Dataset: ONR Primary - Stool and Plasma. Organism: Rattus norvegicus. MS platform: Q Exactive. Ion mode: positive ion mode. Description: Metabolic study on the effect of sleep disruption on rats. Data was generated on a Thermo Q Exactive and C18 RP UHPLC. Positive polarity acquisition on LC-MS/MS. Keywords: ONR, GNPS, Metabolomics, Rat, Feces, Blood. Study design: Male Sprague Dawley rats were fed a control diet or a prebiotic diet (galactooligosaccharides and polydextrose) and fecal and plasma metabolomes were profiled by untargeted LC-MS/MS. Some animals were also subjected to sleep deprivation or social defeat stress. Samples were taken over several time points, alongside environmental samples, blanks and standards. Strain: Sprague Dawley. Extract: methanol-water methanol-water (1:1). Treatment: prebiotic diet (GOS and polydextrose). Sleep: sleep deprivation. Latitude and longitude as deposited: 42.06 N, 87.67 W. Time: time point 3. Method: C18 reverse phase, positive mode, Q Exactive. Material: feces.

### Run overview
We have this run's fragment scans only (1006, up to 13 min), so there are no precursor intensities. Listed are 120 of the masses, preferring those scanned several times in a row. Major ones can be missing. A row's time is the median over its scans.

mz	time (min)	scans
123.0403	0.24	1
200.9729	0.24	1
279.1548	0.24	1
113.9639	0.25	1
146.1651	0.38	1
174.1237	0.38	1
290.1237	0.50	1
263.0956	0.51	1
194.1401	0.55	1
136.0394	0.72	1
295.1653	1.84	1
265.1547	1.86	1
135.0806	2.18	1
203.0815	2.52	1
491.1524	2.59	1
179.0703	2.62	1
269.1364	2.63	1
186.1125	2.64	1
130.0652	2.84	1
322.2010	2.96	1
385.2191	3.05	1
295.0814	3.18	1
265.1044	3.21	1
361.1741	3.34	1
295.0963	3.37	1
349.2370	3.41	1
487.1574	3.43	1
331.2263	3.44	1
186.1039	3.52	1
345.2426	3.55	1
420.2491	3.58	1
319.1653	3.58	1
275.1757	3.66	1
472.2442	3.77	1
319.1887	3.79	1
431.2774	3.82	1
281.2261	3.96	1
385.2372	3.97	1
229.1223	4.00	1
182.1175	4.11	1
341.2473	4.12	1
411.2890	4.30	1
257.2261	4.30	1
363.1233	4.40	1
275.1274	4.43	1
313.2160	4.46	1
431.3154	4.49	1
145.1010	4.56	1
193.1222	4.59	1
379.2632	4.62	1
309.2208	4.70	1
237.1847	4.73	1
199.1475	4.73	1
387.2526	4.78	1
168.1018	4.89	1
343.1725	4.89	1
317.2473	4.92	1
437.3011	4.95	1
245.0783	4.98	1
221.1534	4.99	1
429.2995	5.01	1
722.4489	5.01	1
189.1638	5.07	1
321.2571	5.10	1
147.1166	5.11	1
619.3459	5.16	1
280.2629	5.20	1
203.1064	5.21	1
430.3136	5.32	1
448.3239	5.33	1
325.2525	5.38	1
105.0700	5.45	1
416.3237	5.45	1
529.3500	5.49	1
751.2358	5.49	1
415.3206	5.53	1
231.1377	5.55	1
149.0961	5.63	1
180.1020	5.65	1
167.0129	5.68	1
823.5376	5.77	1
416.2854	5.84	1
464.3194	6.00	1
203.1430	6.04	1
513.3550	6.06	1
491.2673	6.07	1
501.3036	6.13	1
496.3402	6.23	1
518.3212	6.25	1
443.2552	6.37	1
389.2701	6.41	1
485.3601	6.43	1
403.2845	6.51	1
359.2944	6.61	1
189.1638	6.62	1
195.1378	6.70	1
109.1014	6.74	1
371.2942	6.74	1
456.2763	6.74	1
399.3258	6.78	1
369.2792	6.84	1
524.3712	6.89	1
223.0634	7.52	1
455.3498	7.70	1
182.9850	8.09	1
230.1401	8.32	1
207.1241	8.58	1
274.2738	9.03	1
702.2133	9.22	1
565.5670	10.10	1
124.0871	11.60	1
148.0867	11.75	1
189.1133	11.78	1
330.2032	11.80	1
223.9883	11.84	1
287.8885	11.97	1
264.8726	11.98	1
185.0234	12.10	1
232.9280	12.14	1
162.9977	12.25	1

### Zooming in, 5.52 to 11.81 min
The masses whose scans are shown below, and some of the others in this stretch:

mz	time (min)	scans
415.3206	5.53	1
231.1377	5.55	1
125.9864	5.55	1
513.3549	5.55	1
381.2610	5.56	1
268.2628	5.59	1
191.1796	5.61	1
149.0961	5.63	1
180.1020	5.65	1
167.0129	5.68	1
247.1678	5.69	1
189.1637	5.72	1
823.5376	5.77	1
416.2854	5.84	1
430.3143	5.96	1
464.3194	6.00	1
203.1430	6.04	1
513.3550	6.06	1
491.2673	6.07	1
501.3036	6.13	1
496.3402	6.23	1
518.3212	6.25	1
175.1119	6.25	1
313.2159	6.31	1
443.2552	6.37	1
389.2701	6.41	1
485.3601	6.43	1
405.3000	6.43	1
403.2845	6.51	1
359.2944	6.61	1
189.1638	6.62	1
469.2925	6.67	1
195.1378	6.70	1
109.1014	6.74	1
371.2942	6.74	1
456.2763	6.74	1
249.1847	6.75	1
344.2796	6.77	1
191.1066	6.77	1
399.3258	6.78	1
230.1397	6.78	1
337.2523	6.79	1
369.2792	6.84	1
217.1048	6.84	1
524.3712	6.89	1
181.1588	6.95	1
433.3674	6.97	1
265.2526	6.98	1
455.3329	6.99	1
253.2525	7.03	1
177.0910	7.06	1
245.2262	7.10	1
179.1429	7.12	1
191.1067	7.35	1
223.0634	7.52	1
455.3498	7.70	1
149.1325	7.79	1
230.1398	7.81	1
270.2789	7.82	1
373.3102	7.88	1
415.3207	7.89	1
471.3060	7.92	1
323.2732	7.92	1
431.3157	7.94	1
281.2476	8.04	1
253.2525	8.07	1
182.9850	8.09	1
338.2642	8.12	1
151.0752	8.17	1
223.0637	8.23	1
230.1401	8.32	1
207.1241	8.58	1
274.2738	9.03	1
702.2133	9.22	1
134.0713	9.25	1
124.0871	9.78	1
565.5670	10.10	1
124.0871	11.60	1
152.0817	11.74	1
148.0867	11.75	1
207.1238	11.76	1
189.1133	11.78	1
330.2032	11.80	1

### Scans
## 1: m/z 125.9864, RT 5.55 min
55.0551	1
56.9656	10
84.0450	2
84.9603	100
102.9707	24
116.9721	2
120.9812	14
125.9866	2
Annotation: Probably not a sample metabolite as such: calcium adduct ion, CaC3H4NO2+.

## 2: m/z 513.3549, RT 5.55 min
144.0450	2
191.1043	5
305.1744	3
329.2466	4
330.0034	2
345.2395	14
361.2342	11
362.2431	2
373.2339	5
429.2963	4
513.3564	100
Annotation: Ion C30H50NaO5+, likely [M+Na]+ of C30H50O5; structure open.

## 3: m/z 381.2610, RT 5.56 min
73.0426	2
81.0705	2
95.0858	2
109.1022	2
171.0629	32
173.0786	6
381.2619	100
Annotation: Tentative composition C20H38NaO5+.
Peaks: 81.0705 C6H9+; 95.0858 C7H11+; 109.1022 C8H13+; 171.0629 C6H12NaO4+; 173.0786 C6H14NaO4+; 381.2619 C20H38NaO5+ (precursor)

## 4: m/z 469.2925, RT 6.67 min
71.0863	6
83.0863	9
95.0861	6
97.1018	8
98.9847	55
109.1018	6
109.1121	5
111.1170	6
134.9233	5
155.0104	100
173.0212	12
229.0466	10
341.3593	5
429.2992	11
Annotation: [M+H]+ of LPG O-16:1, C22H45O8P.
Peaks: 71.0863 C5H11+; 83.0863 C6H11+; 95.0861 C7H11+; 97.1018 C7H13+; 98.9847 H4O4P+; 109.1018 C8H13+; 111.1170 C8H15+; 155.0104 C3H8O5P+; 173.0212 C3H10O6P+

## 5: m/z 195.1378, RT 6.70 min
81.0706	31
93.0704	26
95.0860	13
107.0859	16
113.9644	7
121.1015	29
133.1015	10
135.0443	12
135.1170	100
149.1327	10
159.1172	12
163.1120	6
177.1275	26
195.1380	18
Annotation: Ion C12H19O2+, likely [M+H]+ of C12H18O2; structure open. Likely class: Lactones.
Peaks: 81.0706 C6H9+ loss of C6H10O2; 93.0704 C7H9+ loss of C5H10O2; 95.0860 C7H11+ loss of C5H8O2; 107.0859 C8H11+ loss of C4H8O2; 121.1015 C9H13+ loss of C3H6O2; 133.1015 C10H13+ loss of C2H6O2; 135.1170 C10H15+ loss of C2H4O2; 149.1327 C11H17+ loss of CH2O2; 159.1172 C12H15+ loss of 2 H2O; 163.1120 C11H15O+ loss of CH4O; 177.1275 C12H17O+ loss of H2O; 195.1380 C12H19O2+ (precursor)

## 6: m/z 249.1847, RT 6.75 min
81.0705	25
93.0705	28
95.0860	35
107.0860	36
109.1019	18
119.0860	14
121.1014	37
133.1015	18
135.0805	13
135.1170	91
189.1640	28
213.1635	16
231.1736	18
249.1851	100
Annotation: Composition C16H25O2+; not identified further.
Peaks: 81.0705 C6H9+ loss of C10H16O2; 93.0705 C7H9+ loss of C9H16O2; 95.0860 C7H11+ loss of C9H14O2; 107.0860 C8H11+ loss of C8H14O2; 109.1019 C8H13+ loss of C8H12O2; 119.0860 C9H11+ loss of C7H14O2; 121.1014 C9H13+ loss of C7H12O2; 133.1015 C10H13+ loss of C6H12O2; 135.0805 C9H11O+ loss of C7H14O; 135.1170 C10H15+ loss of C6H10O2; 189.1640 C14H21+ loss of C2H4O2; 213.1635 C16H21+ loss of 2 H2O; 249.1851 C16H25O2+ (precursor)

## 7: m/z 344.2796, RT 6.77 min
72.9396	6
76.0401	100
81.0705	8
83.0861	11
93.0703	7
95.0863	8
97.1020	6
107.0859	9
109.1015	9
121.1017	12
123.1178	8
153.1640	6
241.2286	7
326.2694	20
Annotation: Composition C19H38NO4+; not identified further.
Peaks: 76.0401 C2H6NO2+; 81.0705 C6H9+; 83.0861 C6H11+; 93.0703 C7H9+; 95.0863 C7H11+; 97.1020 C7H13+; 107.0859 C8H11+; 109.1015 C8H13+; 121.1017 C9H13+; 123.1178 C9H15+; 153.1640 C11H21+ loss of C8H17NO4; 326.2694 C19H36NO3+ loss of H2O

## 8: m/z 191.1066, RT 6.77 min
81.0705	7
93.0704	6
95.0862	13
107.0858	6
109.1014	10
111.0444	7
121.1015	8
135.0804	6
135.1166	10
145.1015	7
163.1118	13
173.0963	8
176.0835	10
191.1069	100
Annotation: Composition C12H15O2+; not identified further.
Peaks: 81.0705 C6H9+ loss of C6H6O2; 93.0704 C7H9+ loss of C5H6O2; 95.0862 C7H11+ loss of C5H4O2; 107.0858 C8H11+ loss of C4H4O2; 109.1014 C8H13+ loss of C4H2O2; 111.0444 C6H7O2+ loss of C6H8; 121.1015 C9H13+ loss of C3H2O2; 135.0804 C9H11O+ loss of C3H4O; 135.1166 C10H15+ loss of C2O2; 145.1015 C11H13+ loss of CH2O2; 163.1118 C11H15O+ loss of CO; 173.0963 C12H13O+ loss of H2O; 176.0835 C11H12O2+•; 191.1069 C12H15O2+ (precursor)

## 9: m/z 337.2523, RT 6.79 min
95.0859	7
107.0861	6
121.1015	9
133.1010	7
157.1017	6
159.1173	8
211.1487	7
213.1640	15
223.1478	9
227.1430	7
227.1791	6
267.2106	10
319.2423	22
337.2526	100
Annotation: Composition C24H33O+; not identified further.
Peaks: 95.0859 C7H11+; 107.0861 C8H11+; 121.1015 C9H13+; 133.1010 C10H13+; 157.1017 C12H13+ loss of C12H20O; 159.1173 C12H15+ loss of C12H18O; 211.1487 C16H19+ loss of C8H14O; 213.1640 C16H21+ loss of C8H12O; 223.1478 C17H19+ loss of C7H14O; 227.1430 C16H19O+ loss of C8H14; 227.1791 C17H23+ loss of C7H10O; 267.2106 C20H27+ loss of C4H6O; 319.2423 C24H31+ loss of H2O; 337.2526 C24H33O+ (precursor)

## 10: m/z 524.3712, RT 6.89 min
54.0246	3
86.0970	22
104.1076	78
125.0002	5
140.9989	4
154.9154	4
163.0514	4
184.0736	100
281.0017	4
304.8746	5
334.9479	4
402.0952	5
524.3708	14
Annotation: Lipid: LPC 18:0 (C26H54NO7P, [M+H]+).
Peaks: 86.0970 C5H12N+; 104.1076 C5H14NO+; 125.0002 C2H6O4P+; 163.0514 C6H12O3P+; 184.0736 C5H15NO4P+; 524.3708 C26H55NO7P+ (precursor)

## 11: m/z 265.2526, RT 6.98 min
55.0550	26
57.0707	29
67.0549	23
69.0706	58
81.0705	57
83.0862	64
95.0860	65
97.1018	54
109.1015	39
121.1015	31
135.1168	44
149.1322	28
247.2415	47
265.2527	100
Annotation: Ion C18H33O+, likely [M+H-H2O]+ of C18H34O2; structure open.
Peaks: 55.0550 C4H7+; 57.0707 C4H9+; 67.0549 C5H7+ loss of C13H26O; 69.0706 C5H9+ loss of C13H24O; 81.0705 C6H9+ loss of C12H24O; 83.0862 C6H11+ loss of C12H22O; 95.0860 C7H11+ loss of C11H22O; 97.1018 C7H13+ loss of C11H20O; 109.1015 C8H13+ loss of C10H20O; 121.1015 C9H13+ loss of C9H20O; 135.1168 C10H15+ loss of C8H18O; 149.1322 C11H17+ loss of C7H16O; 247.2415 C18H31+ loss of H2O; 265.2527 C18H33O+ (precursor)

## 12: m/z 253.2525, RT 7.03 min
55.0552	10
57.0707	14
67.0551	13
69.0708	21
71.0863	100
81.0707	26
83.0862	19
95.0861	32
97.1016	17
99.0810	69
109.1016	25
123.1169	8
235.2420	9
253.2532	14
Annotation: Composition C17H33O+; not identified further.
Peaks: 55.0552 C4H7+ loss of C13H26O; 57.0707 C4H9+ loss of C13H24O; 67.0551 C5H7+ loss of C12H26O; 69.0708 C5H9+ loss of C12H24O; 71.0863 C5H11+ loss of C12H22O; 81.0707 C6H9+ loss of C11H24O; 83.0862 C6H11+ loss of C11H22O; 95.0861 C7H11+ loss of C10H22O; 97.1016 C7H13+ loss of C10H20O; 99.0810 C6H11O+ loss of C11H22; 109.1016 C8H13+ loss of C9H20O; 123.1169 C9H15+ loss of C8H18O; 235.2420 C17H31+ loss of H2O; 253.2532 C17H33O+ (precursor)

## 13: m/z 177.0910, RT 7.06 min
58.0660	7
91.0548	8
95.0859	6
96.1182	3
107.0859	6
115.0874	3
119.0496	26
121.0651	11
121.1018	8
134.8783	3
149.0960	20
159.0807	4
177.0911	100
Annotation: Composition C11H13O2+; not identified further.
Peaks: 91.0548 C7H7+ loss of C4H6O2; 95.0859 C7H11+ loss of C4H2O2; 107.0859 C8H11+ loss of C3H2O2; 119.0496 C8H7O+ loss of C3H6O; 121.0651 C8H9O+ loss of C3H4O; 121.1018 C9H13+ loss of C2O2; 149.0960 C10H13O+ loss of CO; 159.0807 C11H11O+ loss of H2O; 177.0911 C11H13O2+ (precursor)

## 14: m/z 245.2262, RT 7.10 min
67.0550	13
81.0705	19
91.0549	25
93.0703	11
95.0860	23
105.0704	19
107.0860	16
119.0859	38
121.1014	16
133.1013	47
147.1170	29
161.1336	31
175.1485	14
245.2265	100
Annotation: Composition C18H29+; not identified further.
Candidates for C18H30O [M+H-H2O]+, with the chance of each: 0.44 octadeca-7,9,12,15-tetraen-6-ol, CCC=CCC=CCC=CC=CC(O)CCCCC; 0.06 octadeca-3,6,10,12-tetraen-9-ol, CCC=CCC=CCC(O)C=CC=CCCCCC; 0.04 octadeca-4,6,9,12-tetraen-3-ol, CCCCCC=CCC=CCC=CC=CC(O)CC; 0.46 something else
Peaks: 67.0550 C5H7+ loss of C13H22; 81.0705 C6H9+ loss of C12H20; 91.0549 C7H7+ loss of C11H22; 93.0703 C7H9+ loss of C11H20; 95.0860 C7H11+ loss of C11H18; 105.0704 C8H9+ loss of C10H20; 107.0860 C8H11+ loss of C10H18; 119.0859 C9H11+ loss of C9H18; 121.1014 C9H13+ loss of C9H16; 133.1013 C10H13+ loss of C8H16; 147.1170 C11H15+ loss of C7H14; 161.1336 C12H17+ loss of C6H12; 175.1485 C13H19+ loss of C5H10; 245.2265 C18H29+ (precursor)

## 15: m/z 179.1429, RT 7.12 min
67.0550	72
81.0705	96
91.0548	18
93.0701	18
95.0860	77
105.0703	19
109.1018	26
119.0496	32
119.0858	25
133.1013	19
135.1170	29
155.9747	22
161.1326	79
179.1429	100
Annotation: Composition C12H19O+; not identified further.
Peaks: 67.0550 C5H7+ loss of C7H12O; 81.0705 C6H9+ loss of C6H10O; 91.0548 C7H7+ loss of C5H12O; 93.0701 C7H9+ loss of C5H10O; 95.0860 C7H11+ loss of C5H8O; 105.0703 C8H9+ loss of C4H10O; 109.1018 C8H13+ loss of C4H6O; 119.0858 C9H11+ loss of C3H8O; 133.1013 C10H13+ loss of C2H6O; 135.1170 C10H15+ loss of C2H4O; 161.1326 C12H17+ loss of H2O; 179.1429 C12H19O+ (precursor)

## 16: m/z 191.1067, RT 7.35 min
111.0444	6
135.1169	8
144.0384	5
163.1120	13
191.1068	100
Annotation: Composition C12H15O2+; not identified further.
Candidates for C12H14O2 [M+H]+, with the chance of each: 0.24 3-butyl-3H-1-benzofuran-2-one, CCCCC1C(=O)Oc2ccccc21; 0.11 3,3,7-trimethyl-2H-1-benzofuran-5-carbaldehyde, Cc1cc(C=O)cc2c1OCC2(C)C; 0.07 4-methoxy-8a-methyl-2,3-dihydroazulen-1-one, COC1=C2CCC(=O)C2(C)C=CC=C1; 0.03 2,2,7-trimethyl-3H-1-benzofuran-5-carbaldehyde, Cc1cc(C=O)cc2c1OC(C)(C)C2; 0.55 something else
Peaks: 111.0444 C6H7O2+ loss of C6H8; 135.1169 C10H15+ loss of C2O2; 163.1120 C11H15O+ loss of CO; 191.1068 C12H15O2+ (precursor)

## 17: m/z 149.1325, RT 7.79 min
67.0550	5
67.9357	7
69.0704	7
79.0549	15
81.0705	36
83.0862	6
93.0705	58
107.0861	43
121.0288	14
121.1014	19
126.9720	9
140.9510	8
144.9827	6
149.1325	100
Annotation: Composition C11H17+; not identified further.
Peaks: 67.0550 C5H7+ loss of C6H10; 69.0704 C5H9+ loss of C6H8; 79.0549 C6H7+ loss of C5H10; 81.0705 C6H9+ loss of C5H8; 83.0862 C6H11+ loss of C5H6; 93.0705 C7H9+ loss of C4H8; 107.0861 C8H11+ loss of C3H6; 121.1014 C9H13+ loss of C2H4; 149.1325 C11H17+ (precursor)

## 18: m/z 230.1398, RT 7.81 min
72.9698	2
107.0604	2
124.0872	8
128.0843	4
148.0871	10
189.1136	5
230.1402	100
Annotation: Composition C12H16N5+; not identified further.
Peaks: 107.0604 C6H7N2+ loss of C6H9N3; 124.0872 C6H10N3+ loss of C6H6N2; 148.0871 C8H10N3+ loss of C4H6N2; 189.1136 C10H13N4+ loss of C2H3N; 230.1402 C12H16N5+ (precursor)

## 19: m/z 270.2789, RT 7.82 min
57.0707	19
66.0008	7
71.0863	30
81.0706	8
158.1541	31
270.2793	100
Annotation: Ion C17H36NO+, likely [M+H]+ of C17H35NO; structure open.
Candidates for C17H35NO [M+H]+, with the chance of each: 0.28 N,N-bis(2-ethylhexyl)formamide, CCCCC(CC)CN(C=O)CC(CC)CCCC; 0.06 N,N-dioctylformamide, CCCCCCCCN(C=O)CCCCCCCC; 0.04 N-octylnonanamide, CCCCCCCCNC(=O)CCCCCCCC; 0.62 something else
Peaks: 57.0707 C4H9+; 71.0863 C5H11+ loss of C12H25NO; 81.0706 C6H9+; 158.1541 C9H20NO+ loss of C8H16; 270.2793 C17H36NO+ (precursor)

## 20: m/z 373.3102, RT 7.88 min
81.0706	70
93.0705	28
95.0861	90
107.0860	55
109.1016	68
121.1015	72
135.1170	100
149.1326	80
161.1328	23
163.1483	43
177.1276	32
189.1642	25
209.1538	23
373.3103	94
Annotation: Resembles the [M+H-H2O]+ spectrum of Lithocholic acid (CC(CCC(=O)O)C1CCC2C3CCC4CC(O)CCC4(C)C3CCC12C, m/z 359.2945); the precursor differs by +CH2. That gives C25H41O2+. Suggests one more CH2 (methylated form or homolog).
Peaks: 81.0706 C6H9+; 93.0705 C7H9+; 95.0861 C7H11+; 107.0860 C8H11+; 109.1016 C8H13+; 121.1015 C9H13+; 135.1170 C10H15+; 149.1326 C11H17+; 161.1328 C12H17+; 163.1483 C12H19+; 177.1276 C12H17O+ loss of C13H24O; 189.1642 C14H21+ loss of C11H20O2; 209.1538 C13H21O2+ loss of C12H20; 373.3103 C25H41O2+ (precursor)

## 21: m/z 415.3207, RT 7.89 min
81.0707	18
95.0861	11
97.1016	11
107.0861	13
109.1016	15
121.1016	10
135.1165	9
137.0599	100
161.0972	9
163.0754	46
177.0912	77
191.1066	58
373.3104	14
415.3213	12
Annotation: Composition C27H43O3+; not identified further.
Peaks: 81.0707 C6H9+; 95.0861 C7H11+; 97.1016 C7H13+; 107.0861 C8H11+; 109.1016 C8H13+; 121.1016 C9H13+; 135.1165 C10H15+; 137.0599 C8H9O2+; 161.0972 C11H13O+; 163.0754 C10H11O2+; 177.0912 C11H13O2+; 191.1066 C12H15O2+; 373.3104 C25H41O2+ loss of C2H2O; 415.3213 C27H43O3+ (precursor)

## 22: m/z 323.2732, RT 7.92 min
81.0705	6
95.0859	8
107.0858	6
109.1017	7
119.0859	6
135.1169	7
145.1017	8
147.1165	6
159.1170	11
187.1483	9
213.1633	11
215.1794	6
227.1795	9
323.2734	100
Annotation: Composition C24H35+; not identified further.
Peaks: 81.0705 C6H9+; 95.0859 C7H11+; 107.0858 C8H11+; 109.1017 C8H13+; 119.0859 C9H11+; 135.1169 C10H15+ loss of C14H20; 145.1017 C11H13+ loss of C13H22; 147.1165 C11H15+ loss of C13H20; 159.1170 C12H15+ loss of C12H20; 187.1483 C14H19+ loss of C10H16; 213.1633 C16H21+ loss of C8H14; 215.1794 C16H23+ loss of C8H12; 227.1795 C17H23+ loss of C7H12; 323.2734 C24H35+ (precursor)

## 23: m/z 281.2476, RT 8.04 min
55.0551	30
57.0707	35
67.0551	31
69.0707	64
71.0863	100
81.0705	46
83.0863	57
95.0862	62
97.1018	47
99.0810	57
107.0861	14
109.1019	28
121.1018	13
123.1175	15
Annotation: Composition C18H33O2+; not identified further. Likely class: Fatty Acyls.
Peaks: 55.0551 C4H7+; 57.0707 C4H9+; 67.0551 C5H7+; 69.0707 C5H9+; 71.0863 C5H11+; 81.0705 C6H9+; 83.0863 C6H11+ loss of C12H22O2; 95.0862 C7H11+ loss of C11H22O2; 97.1018 C7H13+ loss of C11H20O2; 99.0810 C6H11O+ loss of C12H22O; 107.0861 C8H11+ loss of C10H22O2; 109.1019 C8H13+ loss of C10H20O2; 121.1018 C9H13+ loss of C9H20O2; 123.1175 C9H15+ loss of C9H18O2

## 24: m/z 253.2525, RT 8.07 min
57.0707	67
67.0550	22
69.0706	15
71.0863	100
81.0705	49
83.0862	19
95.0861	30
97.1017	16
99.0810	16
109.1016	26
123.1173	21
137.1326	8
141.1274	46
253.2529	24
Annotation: Composition C17H33O+; not identified further.
Peaks: 57.0707 C4H9+ loss of C13H24O; 67.0550 C5H7+ loss of C12H26O; 69.0706 C5H9+ loss of C12H24O; 71.0863 C5H11+ loss of C12H22O; 81.0705 C6H9+ loss of C11H24O; 83.0862 C6H11+ loss of C11H22O; 95.0861 C7H11+ loss of C10H22O; 97.1017 C7H13+ loss of C10H20O; 99.0810 C6H11O+ loss of C11H22; 109.1016 C8H13+ loss of C9H20O; 123.1173 C9H15+ loss of C8H18O; 137.1326 C10H17+ loss of C7H16O; 141.1274 C9H17O+ loss of C8H16; 253.2529 C17H33O+ (precursor)

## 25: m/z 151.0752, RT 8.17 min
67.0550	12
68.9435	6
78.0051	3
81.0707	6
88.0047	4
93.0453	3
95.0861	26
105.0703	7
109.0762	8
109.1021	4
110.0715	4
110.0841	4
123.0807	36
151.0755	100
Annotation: Composition C9H11O2+; not identified further.
Peaks: 67.0550 C5H7+ loss of C4H4O2; 81.0707 C6H9+ loss of C3H2O2; 95.0861 C7H11+ loss of C2O2; 105.0703 C8H9+ loss of CH2O2; 123.0807 C8H11O+ loss of CO; 151.0755 C9H11O2+ (precursor)

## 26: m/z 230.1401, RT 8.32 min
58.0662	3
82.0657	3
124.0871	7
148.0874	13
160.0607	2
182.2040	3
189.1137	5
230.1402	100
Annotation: Composition C12H16N5+; not identified further.
Peaks: 58.0662 C3H8N+ loss of C9H8N4; 82.0657 C5H8N+ loss of C7H8N4; 124.0871 C6H10N3+ loss of C6H6N2; 148.0874 C8H10N3+ loss of C4H6N2; 189.1137 C10H13N4+ loss of C2H3N; 230.1402 C12H16N5+ (precursor)

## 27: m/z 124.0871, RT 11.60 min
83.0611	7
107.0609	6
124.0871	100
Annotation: Composition C6H10N3+; not identified further.
Peaks: 83.0611 C4H7N2+ loss of C2H3N; 107.0609 C6H7N2+ loss of NH3; 124.0871 C6H10N3+ (precursor)

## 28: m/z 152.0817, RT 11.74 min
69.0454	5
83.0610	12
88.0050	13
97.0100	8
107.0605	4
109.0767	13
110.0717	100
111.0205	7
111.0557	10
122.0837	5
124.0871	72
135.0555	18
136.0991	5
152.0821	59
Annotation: Composition C7H10N3O+; not identified further.
Peaks: 69.0454 C3H5N2+ loss of C4H5NO; 83.0610 C4H7N2+ loss of C3H3NO; 107.0605 C6H7N2+ loss of CH3NO; 109.0767 C6H9N2+ loss of HNCO; 110.0717 C5H8N3+ loss of C2H2O; 111.0557 C5H7N2O+ loss of C2H3N; 124.0871 C6H10N3+ loss of CO; 135.0555 C7H7N2O+ loss of NH3; 152.0821 C7H10N3O+ (precursor)

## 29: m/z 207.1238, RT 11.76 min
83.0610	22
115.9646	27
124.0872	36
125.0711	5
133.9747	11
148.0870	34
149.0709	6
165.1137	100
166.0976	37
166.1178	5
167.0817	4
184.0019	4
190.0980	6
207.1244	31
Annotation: Composition C10H15N4O+; not identified further.
Peaks: 83.0610 C4H7N2+ loss of C6H8N2O; 124.0872 C6H10N3+ loss of C4H5NO; 125.0711 C6H9N2O+ loss of C4H6N2; 148.0870 C8H10N3+ loss of C2H5NO; 149.0709 C8H9N2O+ loss of C2H6N2; 165.1137 C8H13N4+ loss of C2H2O; 166.0976 C8H12N3O+ loss of C2H3N; 190.0980 C10H12N3O+ loss of NH3; 207.1244 C10H15N4O+ (precursor)

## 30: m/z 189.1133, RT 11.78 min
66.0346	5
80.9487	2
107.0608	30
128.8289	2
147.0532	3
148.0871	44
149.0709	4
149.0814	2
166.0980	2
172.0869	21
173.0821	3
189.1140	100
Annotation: Composition C10H13N4+; not identified further.
Peaks: 66.0346 C4H4N+ loss of C6H9N3; 107.0608 C6H7N2+ loss of C4H6N2; 148.0871 C8H10N3+ loss of C2H3N; 172.0869 C10H10N3+ loss of NH3; 173.0821 C9H9N4+ loss of CH4; 189.1140 C10H13N4+ (precursor)

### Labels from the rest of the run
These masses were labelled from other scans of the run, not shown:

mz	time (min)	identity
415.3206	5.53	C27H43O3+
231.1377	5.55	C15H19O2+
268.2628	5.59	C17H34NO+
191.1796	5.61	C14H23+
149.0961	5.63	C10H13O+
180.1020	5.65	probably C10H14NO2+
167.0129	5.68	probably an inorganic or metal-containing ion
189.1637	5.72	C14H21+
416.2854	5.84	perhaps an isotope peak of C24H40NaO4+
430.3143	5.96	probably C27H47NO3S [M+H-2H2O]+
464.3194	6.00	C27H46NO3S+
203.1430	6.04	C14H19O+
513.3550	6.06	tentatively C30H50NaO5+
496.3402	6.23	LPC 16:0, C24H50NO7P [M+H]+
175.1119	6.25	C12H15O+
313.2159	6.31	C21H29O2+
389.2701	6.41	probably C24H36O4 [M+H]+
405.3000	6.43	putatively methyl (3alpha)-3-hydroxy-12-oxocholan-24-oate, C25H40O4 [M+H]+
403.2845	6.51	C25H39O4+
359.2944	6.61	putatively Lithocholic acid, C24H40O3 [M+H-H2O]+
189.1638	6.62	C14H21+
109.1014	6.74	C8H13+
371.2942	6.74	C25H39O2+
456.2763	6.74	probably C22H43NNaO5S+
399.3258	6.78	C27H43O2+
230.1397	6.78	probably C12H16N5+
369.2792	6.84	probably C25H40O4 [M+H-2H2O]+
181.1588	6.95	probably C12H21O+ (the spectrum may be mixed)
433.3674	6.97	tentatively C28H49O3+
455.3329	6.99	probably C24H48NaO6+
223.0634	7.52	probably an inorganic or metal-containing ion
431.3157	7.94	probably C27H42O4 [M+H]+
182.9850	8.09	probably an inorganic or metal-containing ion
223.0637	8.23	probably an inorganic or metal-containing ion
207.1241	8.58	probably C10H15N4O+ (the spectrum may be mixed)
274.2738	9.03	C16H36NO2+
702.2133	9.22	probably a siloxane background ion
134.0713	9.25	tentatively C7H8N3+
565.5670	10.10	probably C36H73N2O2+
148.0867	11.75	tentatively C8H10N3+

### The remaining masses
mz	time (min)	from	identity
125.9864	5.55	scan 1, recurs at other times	probably a calcium adduct ion (perhaps background, or a peak's tail)
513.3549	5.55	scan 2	probably C30H50O5 [M+Na]+
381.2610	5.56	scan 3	tentatively C20H38NaO5+
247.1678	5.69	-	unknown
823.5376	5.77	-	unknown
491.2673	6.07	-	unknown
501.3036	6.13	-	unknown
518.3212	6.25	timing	probably [M+Na]+ of the molecule that gives 496.3402 (LPC 16:0)
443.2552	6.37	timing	probably [M+K]+ of the molecule that gives 405.3000 (C25H40O4)
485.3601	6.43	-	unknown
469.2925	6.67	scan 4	LPG O-16:1, C22H45O8P [M+H]+
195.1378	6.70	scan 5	probably C12H18O2 [M+H]+
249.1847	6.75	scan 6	C16H25O2+
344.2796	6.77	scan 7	C19H38NO4+
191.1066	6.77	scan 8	C12H15O2+
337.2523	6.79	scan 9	C24H33O+
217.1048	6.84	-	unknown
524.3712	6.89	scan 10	LPC 18:0, C26H54NO7P [M+H]+
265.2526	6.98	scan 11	probably C18H34O2 [M+H-H2O]+
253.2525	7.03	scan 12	C17H33O+
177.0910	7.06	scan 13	C11H13O2+
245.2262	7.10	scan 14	C18H29+
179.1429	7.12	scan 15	C12H19O+
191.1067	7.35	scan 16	C12H15O2+
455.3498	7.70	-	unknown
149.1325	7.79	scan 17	C11H17+
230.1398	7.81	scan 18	C12H16N5+
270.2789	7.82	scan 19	probably C17H35NO [M+H]+
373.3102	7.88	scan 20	C25H41O2+
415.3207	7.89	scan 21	C27H43O3+
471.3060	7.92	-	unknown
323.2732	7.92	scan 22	C24H35+
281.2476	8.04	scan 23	C18H33O2+
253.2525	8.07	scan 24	C17H33O+
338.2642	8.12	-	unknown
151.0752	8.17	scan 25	C9H11O2+
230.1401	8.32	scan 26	C12H16N5+
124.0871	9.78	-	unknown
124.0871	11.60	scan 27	C6H10N3+
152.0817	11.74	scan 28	C7H10N3O+
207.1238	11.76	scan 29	C10H15N4O+
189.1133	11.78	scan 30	C10H13N4+
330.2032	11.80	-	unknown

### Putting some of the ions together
- At 6.23 min, 2 masses probably come from one molecule, LPC 16:0 (C24H50NO7P): 496.3402 [M+H]+ and 518.3212 [M+Na]+.
- At 6.43 min, 2 masses probably come from one molecule, putatively methyl (3alpha)-3-hydroxy-12-oxocholan-24-oate (C25H40O4): 405.3000 [M+H]+ and 443.2552 [M+K]+.